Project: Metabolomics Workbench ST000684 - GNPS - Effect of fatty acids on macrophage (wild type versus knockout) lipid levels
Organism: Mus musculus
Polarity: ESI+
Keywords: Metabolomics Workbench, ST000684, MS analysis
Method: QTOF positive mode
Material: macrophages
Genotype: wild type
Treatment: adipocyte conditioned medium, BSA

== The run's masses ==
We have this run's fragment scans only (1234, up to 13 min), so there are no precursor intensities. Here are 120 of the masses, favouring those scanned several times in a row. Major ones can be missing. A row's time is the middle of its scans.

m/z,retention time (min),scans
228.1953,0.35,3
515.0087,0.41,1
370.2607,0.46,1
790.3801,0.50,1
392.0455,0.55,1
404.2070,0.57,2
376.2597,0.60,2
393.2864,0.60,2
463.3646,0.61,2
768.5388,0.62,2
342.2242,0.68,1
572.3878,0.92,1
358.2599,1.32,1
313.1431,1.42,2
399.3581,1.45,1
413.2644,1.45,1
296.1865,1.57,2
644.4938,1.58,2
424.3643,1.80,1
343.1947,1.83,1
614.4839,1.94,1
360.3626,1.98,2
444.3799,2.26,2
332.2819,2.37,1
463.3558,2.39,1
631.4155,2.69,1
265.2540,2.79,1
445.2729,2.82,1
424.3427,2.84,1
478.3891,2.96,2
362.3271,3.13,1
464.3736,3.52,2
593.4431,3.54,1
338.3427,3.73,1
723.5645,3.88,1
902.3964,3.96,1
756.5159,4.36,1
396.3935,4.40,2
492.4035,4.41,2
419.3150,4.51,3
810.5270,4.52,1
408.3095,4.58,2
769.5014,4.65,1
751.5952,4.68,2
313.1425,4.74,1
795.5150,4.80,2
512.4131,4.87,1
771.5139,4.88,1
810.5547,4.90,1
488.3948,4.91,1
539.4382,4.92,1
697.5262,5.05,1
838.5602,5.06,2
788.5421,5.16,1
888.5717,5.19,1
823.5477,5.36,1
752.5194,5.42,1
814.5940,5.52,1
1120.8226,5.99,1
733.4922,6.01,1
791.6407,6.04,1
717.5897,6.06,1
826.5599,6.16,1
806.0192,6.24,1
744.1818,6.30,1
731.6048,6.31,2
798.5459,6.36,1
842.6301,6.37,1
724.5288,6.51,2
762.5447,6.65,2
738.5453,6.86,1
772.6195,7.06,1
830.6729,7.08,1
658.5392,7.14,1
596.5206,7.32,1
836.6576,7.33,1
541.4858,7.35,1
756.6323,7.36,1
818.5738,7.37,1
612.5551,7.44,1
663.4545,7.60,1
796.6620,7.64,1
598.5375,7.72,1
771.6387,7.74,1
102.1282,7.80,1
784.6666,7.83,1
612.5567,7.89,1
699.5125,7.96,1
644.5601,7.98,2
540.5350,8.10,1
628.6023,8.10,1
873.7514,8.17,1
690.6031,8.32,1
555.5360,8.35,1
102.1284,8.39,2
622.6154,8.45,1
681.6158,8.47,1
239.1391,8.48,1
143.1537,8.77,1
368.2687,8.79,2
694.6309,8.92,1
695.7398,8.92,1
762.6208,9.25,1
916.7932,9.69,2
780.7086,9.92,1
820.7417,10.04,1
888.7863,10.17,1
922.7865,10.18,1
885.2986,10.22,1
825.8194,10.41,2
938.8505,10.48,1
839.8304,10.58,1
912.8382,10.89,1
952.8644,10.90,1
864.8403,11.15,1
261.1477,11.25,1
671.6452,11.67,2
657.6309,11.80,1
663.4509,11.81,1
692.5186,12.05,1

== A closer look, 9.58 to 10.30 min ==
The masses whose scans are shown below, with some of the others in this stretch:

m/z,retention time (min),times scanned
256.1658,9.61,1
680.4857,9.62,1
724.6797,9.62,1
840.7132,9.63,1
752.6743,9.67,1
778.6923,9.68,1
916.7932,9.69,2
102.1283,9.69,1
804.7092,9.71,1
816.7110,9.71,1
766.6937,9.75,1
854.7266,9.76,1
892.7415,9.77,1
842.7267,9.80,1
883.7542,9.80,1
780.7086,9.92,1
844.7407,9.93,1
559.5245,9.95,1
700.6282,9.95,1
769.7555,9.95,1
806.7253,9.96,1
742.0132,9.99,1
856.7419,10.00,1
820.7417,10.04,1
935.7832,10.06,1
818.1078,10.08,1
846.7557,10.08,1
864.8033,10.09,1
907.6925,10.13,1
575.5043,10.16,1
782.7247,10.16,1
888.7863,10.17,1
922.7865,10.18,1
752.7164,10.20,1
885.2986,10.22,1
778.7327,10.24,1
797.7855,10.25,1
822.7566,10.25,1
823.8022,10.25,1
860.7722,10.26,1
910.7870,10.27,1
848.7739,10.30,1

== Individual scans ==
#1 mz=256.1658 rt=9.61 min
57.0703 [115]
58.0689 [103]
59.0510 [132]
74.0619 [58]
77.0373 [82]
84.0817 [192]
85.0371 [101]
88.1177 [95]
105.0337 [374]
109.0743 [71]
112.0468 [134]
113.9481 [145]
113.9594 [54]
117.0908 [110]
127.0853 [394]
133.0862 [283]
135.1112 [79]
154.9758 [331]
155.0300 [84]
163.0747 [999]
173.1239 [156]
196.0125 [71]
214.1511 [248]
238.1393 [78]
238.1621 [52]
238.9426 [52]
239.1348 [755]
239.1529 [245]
Small ions: 84.0817 C5H10N+, 57.0703 C4H9+. Commonly read as 84.0817 (lysine or pipecolate immonium), though other structures fit.

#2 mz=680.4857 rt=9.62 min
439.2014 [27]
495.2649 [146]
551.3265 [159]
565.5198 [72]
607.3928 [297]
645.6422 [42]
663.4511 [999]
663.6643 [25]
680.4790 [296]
[M+NH4]+ of C42H63O4P; probably Tris(2,4-di-tert-butylphenyl)phosphate, CC(C)(C)c1ccc(OP(=O)(Oc2ccc(C(C)(C)C)cc2C(C)(C)C)Oc2ccc(C(C)(C)C)cc2C(C)(C)C)c(C(C)(C)C)c1 or a near isomer. Estimated probability 0.77. Likely class: Organic phosphoric acids and derivatives.
Candidates for C42H63O4P [M+NH4]+, with the chance of each:
  0.36 Tris(2,4-di-tert-butylphenyl)phosphate, CC(C)(C)c1ccc(OP(=O)(Oc2ccc(C(C)(C)C)cc2C(C)(C)C)Oc2ccc(C(C)(C)C)cc2C(C)(C)C)c(C(C)(C)C)c1
  0.04 tris(3,5-ditert-butylphenyl) phosphate, CC(C)(C)c1cc(OP(=O)(Oc2cc(C(C)(C)C)cc(C(C)(C)C)c2)Oc2cc(C(C)(C)C)cc(C(C)(C)C)c2)cc(C(C)(C)C)c1
  0.60 other
Peaks:
  680.4790 C42H67NO4P+ (precursor)
  663.4511 C42H64O4P+ loss of NH3
  607.3928 C38H56O4P+ loss of C4H11N
  551.3265 C34H48O4P+
  495.2649 C30H40O4P+

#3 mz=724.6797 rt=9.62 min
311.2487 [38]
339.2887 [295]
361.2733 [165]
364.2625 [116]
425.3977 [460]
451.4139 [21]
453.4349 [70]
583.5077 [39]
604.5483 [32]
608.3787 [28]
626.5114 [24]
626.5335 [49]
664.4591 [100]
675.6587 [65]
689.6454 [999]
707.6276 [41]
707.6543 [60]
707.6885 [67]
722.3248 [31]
Fragments are those of a diacylglycerol. Mass fits DG 18:1_24:0, C45H86O5, as [M+NH4]+.
Peaks:
  707.6543 C45H87O5+ loss of NH3
  689.6454 C45H85O4+ loss of H2O + NH3
  425.3977 C27H53O3+
  361.2733 C23H37O3+
  339.2887 C21H39O3+

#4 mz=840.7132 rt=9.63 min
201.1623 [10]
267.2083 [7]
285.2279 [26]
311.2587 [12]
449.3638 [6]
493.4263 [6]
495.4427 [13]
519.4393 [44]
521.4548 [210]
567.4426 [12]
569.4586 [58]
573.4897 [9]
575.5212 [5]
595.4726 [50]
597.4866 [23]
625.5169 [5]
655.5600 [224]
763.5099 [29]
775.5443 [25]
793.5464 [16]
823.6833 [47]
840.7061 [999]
triacylglycerol; TG 50:6; C53H90O6; [M+NH4]+. Only the total of carbons and double bonds is known.
Peaks:
  840.7061 C53H94NO6+ (precursor)
  823.6833 C53H91O6+ loss of NH3
  597.4866 C39H65O4+
  595.4726 C39H63O4+
  569.4586 C37H61O4+
  567.4426 C37H59O4+
  521.4548 C33H61O4+
  519.4393 C33H59O4+
  495.4427 C31H59O4+
  311.2587 C19H35O3+
  201.1623 C15H21+

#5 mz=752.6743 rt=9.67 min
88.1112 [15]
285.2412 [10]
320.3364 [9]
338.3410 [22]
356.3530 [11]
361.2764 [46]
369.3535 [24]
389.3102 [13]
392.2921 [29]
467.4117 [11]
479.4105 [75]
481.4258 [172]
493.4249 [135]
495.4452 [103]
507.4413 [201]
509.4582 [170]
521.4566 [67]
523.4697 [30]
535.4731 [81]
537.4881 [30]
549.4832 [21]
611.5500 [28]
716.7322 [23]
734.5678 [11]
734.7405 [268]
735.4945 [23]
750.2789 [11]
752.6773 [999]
triacylglycerol; TG 43:1; C46H86O6; [M+NH4]+.
Peaks:
  752.6773 C46H90NO6+ (precursor)
  537.4881 C34H65O4+
  535.4731 C34H63O4+
  523.4697 C33H63O4+
  521.4566 C33H61O4+
  509.4582 C32H61O4+
  507.4413 C32H59O4+
  493.4249 C31H57O4+
  481.4258 C30H57O4+
  479.4105 C30H55O4+
  467.4117 C29H55O4+
  369.3535 C27H45+
  338.3410 C22H44NO+
  88.1112 C5H14N+

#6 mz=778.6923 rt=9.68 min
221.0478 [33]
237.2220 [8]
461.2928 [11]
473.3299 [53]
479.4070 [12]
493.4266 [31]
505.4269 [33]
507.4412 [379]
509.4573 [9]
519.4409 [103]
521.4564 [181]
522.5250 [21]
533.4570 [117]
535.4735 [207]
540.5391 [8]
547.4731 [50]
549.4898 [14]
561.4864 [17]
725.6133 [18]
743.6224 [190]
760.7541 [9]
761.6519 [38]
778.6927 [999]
Lipid: TG 45:2 (C48H88O6, [M+NH4]+). Only the total of carbons and double bonds is known.
Peaks:
  778.6927 C48H92NO6+ (precursor)
  561.4864 C36H65O4+
  547.4731 C35H63O4+
  535.4735 C34H63O4+
  533.4570 C34H61O4+
  522.5250 C34H68NO2+
  521.4564 C33H61O4+
  519.4409 C33H59O4+
  507.4412 C32H59O4+
  505.4269 C32H57O4+
  493.4266 C31H57O4+

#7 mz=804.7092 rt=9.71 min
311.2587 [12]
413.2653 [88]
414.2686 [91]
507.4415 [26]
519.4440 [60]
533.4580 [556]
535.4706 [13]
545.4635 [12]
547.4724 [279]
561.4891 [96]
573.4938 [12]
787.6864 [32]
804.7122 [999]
Lipid: TG 47:3 (C50H90O6, [M+NH4]+).
Peaks:
  804.7122 C50H94NO6+ (precursor)
  787.6864 C50H91O6+ loss of NH3
  561.4891 C36H65O4+
  547.4724 C35H63O4+
  533.4580 C34H61O4+
  519.4440 C33H59O4+
  507.4415 C32H59O4+
  413.2653 C26H37O4+

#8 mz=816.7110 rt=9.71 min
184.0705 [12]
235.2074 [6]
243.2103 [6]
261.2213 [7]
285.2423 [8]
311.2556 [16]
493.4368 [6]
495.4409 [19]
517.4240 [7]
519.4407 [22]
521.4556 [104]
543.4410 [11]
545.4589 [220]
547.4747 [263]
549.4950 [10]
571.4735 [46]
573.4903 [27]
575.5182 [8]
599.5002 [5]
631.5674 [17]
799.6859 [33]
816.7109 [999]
[M+NH4]+ of TG 48:4, C51H90O6 (rule-based lipid annotation).
Peaks:
  816.7109 C51H94NO6+ (precursor)
  799.6859 C51H91O6+ loss of NH3
  631.5674 C41H75O4+
  573.4903 C37H65O4+
  571.4735 C37H63O4+
  547.4747 C35H63O4+
  545.4589 C35H61O4+
  543.4410 C35H59O4+
  521.4556 C33H61O4+
  519.4407 C33H59O4+
  495.4409 C31H59O4+
  311.2556 C19H35O3+

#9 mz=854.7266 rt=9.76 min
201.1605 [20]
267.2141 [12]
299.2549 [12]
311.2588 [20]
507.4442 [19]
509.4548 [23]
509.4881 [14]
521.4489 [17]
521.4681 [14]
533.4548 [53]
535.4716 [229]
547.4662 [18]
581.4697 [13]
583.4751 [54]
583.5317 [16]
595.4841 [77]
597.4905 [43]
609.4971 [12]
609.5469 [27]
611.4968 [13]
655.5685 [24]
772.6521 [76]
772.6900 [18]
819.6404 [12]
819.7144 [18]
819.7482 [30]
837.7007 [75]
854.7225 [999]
Tentative composition C54H96NO6+. Estimated probability 0.89. Likely class: Glycerolipids.
Peaks:
  854.7225 C54H96NO6+ (precursor)
  837.7007 C54H93O6+ loss of NH3
  772.6521 C49H88O6+•
  655.5685 C43H75O4+
  609.5469 C38H73O5+
  597.4905 C39H65O4+
  595.4841 C35H65NO6+•
  583.4751 C38H63O4+
  535.4716 C34H63O4+
  533.4548 C34H61O4+
  521.4681 C37H61O+
  509.4548 C32H61O4+
  311.2588 C19H35O3+

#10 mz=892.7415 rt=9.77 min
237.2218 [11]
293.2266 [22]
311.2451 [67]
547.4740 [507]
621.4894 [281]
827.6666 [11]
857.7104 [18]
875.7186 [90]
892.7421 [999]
Level 3: TG 54:8 | C57H94O6 | [M+NH4]+. Only the total of carbons and double bonds is known.
Peaks:
  892.7421 C57H98NO6+ (precursor)
  621.4894 C41H65O4+
  547.4740 C35H63O4+
  293.2266 C22H29+

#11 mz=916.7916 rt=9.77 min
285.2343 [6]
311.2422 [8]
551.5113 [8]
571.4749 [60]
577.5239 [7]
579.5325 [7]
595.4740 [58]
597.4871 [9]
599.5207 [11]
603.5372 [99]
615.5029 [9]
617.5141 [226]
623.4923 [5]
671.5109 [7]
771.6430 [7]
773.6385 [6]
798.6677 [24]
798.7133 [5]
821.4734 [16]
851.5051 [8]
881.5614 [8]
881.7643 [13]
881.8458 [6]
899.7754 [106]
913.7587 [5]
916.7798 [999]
Ion C57H106NO7+, likely [M+NH4]+ of C57H102O7; structure open. Estimated probability 0.93. Likely class: Glycerolipids.
Peaks:
  899.7754 C57H103O7+ loss of NH3
  881.7643 C57H101O6+ loss of H2O + NH3
  798.6677 C51H90O6+•
  617.5141 C39H69O5+
  603.5372 C39H71O4+
  599.5207 C36H71O6+
  571.4749 C37H63O4+

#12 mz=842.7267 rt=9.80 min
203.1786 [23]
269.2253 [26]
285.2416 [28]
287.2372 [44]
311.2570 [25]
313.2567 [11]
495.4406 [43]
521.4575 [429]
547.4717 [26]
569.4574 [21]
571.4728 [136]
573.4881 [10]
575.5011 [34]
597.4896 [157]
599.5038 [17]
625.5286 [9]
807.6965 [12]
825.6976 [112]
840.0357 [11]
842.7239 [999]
triacylglycerol; TG 50:5; C53H92O6; [M+NH4]+.
Peaks:
  842.7239 C53H96NO6+ (precursor)
  825.6976 C53H93O6+ loss of NH3
  599.5038 C39H67O4+
  597.4896 C39H65O4+
  575.5011 C37H67O4+
  571.4728 C37H63O4+
  569.4574 C37H61O4+
  547.4717 C35H63O4+
  521.4575 C33H61O4+
  495.4406 C31H59O4+
  311.2570 C19H35O3+
  287.2372 C20H31O+
  285.2416 C17H33O3+
  269.2253 C20H29+
  203.1786 C15H23+

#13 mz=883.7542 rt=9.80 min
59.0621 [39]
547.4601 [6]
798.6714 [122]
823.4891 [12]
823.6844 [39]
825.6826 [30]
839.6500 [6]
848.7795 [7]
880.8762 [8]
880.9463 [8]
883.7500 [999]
Tentative composition C55H99N2O6+. This ion alone may not settle the call. Estimated probability 0.87.
Peaks:
  883.7500 C55H99N2O6+ (precursor)
  825.6826 C52H91NO6+•
  823.6844 C53H91O6+ loss of C2H8N2
  798.6714 C54H88NO3+

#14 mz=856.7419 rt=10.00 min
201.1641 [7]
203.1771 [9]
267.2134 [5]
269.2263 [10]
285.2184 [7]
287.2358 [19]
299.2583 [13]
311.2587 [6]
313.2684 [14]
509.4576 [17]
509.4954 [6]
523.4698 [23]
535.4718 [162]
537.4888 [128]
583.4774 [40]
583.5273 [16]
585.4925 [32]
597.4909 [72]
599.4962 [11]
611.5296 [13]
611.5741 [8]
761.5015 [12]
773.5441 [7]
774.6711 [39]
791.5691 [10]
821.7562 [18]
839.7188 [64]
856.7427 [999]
Composition C54H98NO6+; not identified further. Estimated probability 0.99. Likely class: Glycerolipids.
Peaks:
  856.7427 C54H98NO6+ (precursor)
  774.6711 C52H88NO3+
  611.5741 C42H75O2+
  597.4909 C39H65O4+
  583.5273 C36H71O5+
  537.4888 C34H65O4+
  535.4718 C34H63O4+
  523.4698 C33H63O4+
  509.4576 C32H61O4+
  299.2583 C18H35O3+
  287.2358 C20H31O+
  269.2263 C20H29+
  201.1641 C15H21+

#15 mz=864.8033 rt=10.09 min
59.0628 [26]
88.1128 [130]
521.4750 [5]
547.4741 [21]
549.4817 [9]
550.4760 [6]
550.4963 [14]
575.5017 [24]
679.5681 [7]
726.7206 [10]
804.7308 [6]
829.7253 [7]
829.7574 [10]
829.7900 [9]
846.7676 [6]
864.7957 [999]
Composition C54H106NO6+; not identified further. Estimated probability 0.98. Likely class: Glycerolipids.

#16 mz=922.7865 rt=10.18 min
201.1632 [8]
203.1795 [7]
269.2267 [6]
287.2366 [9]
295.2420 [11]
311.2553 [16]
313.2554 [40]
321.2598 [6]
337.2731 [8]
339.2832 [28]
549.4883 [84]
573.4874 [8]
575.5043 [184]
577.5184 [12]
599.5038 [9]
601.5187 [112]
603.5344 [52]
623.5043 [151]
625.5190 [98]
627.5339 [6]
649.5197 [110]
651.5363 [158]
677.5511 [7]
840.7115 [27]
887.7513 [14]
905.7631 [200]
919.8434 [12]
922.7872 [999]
[M+NH4]+ of TG 56:7, C59H100O6 (rule-based lipid annotation).
Peaks:
  922.7872 C59H104NO6+ (precursor)
  905.7631 C59H101O6+ loss of NH3
  887.7513 C59H99O5+ loss of H2O + NH3
  840.7115 C53H94NO6+ loss of C6H10
  651.5363 C43H71O4+
  649.5197 C43H69O4+
  625.5190 C41H69O4+
  623.5043 C41H67O4+
  603.5344 C39H71O4+
  601.5187 C39H69O4+
  599.5038 C39H67O4+
  577.5184 C37H69O4+
  575.5043 C37H67O4+
  573.4874 C37H65O4+
  549.4883 C35H65O4+
  295.2420 C22H31+
  287.2366 C20H31O+
  201.1632 C15H21+

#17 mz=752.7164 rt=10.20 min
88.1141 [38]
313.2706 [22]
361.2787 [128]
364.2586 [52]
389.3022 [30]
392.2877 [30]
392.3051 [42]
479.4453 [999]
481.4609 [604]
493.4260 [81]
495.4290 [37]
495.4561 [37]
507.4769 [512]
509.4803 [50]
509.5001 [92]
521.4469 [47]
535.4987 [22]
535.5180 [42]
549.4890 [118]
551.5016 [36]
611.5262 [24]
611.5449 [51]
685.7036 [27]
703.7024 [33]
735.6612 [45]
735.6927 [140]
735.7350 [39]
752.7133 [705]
Tentative composition C47H94NO5+.
Peaks:
  752.7133 C47H94NO5+ (precursor)
  507.4769 C33H63O3+
  481.4609 C31H61O3+
  479.4453 C31H59O3+

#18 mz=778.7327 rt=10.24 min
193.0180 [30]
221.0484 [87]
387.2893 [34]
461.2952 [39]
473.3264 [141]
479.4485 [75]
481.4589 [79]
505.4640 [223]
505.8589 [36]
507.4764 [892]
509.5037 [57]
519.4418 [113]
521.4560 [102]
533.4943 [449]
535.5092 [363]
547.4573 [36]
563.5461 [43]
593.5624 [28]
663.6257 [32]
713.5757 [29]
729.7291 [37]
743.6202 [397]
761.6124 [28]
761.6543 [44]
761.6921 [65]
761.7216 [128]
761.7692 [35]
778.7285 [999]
Ion C49H96NO5+, likely [M+NH4]+ of C49H92O5; structure open. Estimated probability 0.88. Likely class: Glycerolipids.
Peaks:
  778.7285 C49H96NO5+ (precursor)
  535.5092 C35H67O3+
  533.4943 C35H65O3+
  521.4560 C33H61O4+
  507.4764 C33H63O3+
  505.4640 C33H61O3+
  481.4589 C31H61O3+
  479.4485 C31H59O3+

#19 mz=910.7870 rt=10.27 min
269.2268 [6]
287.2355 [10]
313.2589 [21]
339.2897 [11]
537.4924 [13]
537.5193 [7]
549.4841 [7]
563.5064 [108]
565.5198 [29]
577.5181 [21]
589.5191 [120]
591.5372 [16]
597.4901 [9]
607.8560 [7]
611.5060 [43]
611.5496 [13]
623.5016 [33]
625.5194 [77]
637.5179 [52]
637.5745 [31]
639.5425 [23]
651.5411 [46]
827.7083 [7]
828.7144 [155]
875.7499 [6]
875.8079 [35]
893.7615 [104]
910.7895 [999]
Composition C58H104NO6+; not identified further. Estimated probability 1.00. Likely class: Glycerolipids.
Peaks:
  910.7895 C58H104NO6+ (precursor)
  893.7615 C58H101O6+ loss of NH3
  828.7144 C53H96O6+•
  827.7083 C53H95O6+ loss of C5H9N
  651.5411 C39H73NO6+•
  637.5745 C40H77O5+
  637.5179 C42H69O4+
  625.5194 C41H69O4+
  623.5016 C41H67O4+
  611.5060 C40H67O4+
  597.4901 C39H65O4+
  589.5191 C38H69O4+
  577.5181 C37H69O4+
  565.5198 C36H69O4+
  549.4841 C35H65O4+
  339.2897 C21H39O3+
  287.2355 C20H31O+

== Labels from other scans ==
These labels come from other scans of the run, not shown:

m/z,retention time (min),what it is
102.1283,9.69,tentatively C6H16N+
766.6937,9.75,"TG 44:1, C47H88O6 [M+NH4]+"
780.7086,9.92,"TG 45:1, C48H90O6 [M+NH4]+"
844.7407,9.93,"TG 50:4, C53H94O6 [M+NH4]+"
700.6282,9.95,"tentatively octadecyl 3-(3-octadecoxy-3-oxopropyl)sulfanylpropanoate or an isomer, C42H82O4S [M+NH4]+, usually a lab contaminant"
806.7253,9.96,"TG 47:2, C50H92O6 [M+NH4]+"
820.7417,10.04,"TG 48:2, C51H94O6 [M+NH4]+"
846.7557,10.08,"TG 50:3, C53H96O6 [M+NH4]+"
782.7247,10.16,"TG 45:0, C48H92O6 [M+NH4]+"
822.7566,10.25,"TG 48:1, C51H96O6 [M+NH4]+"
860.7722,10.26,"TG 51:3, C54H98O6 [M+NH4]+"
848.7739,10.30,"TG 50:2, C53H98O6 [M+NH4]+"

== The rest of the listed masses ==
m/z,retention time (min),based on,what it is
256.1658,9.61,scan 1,unassigned
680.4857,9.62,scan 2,"likely Tris(2,4-di-tert-butylphenyl)phosphate or an isomer, C42H63O4P [M+NH4]+, usually a lab contaminant"
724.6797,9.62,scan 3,"DG 18:1_24:0, C45H86O5 [M+NH4]+"
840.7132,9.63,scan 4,"TG 50:6, C53H90O6 [M+NH4]+"
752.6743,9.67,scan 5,"TG 43:1, C46H86O6 [M+NH4]+"
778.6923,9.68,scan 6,"TG 45:2, C48H88O6 [M+NH4]+"
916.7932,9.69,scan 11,probably C57H102O7 [M+NH4]+
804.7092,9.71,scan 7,"TG 47:3, C50H90O6 [M+NH4]+"
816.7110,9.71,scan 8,"TG 48:4, C51H90O6 [M+NH4]+"
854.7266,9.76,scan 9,tentatively C54H96NO6+
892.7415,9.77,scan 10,"TG 54:8, C57H94O6 [M+NH4]+"
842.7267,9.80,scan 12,"TG 50:5, C53H92O6 [M+NH4]+"
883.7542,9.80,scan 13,tentatively C55H99N2O6+
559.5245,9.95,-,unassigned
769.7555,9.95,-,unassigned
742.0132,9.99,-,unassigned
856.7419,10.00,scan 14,C54H98NO6+
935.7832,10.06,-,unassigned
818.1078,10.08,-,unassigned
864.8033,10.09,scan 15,C54H106NO6+
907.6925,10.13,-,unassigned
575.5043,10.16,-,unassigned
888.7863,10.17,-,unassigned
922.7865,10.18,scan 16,"TG 56:7, C59H100O6 [M+NH4]+"
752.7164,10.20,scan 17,tentatively C47H94NO5+
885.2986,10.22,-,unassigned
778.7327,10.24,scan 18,probably C49H92O5 [M+NH4]+
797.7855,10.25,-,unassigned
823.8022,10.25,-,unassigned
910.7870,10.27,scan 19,C58H104NO6+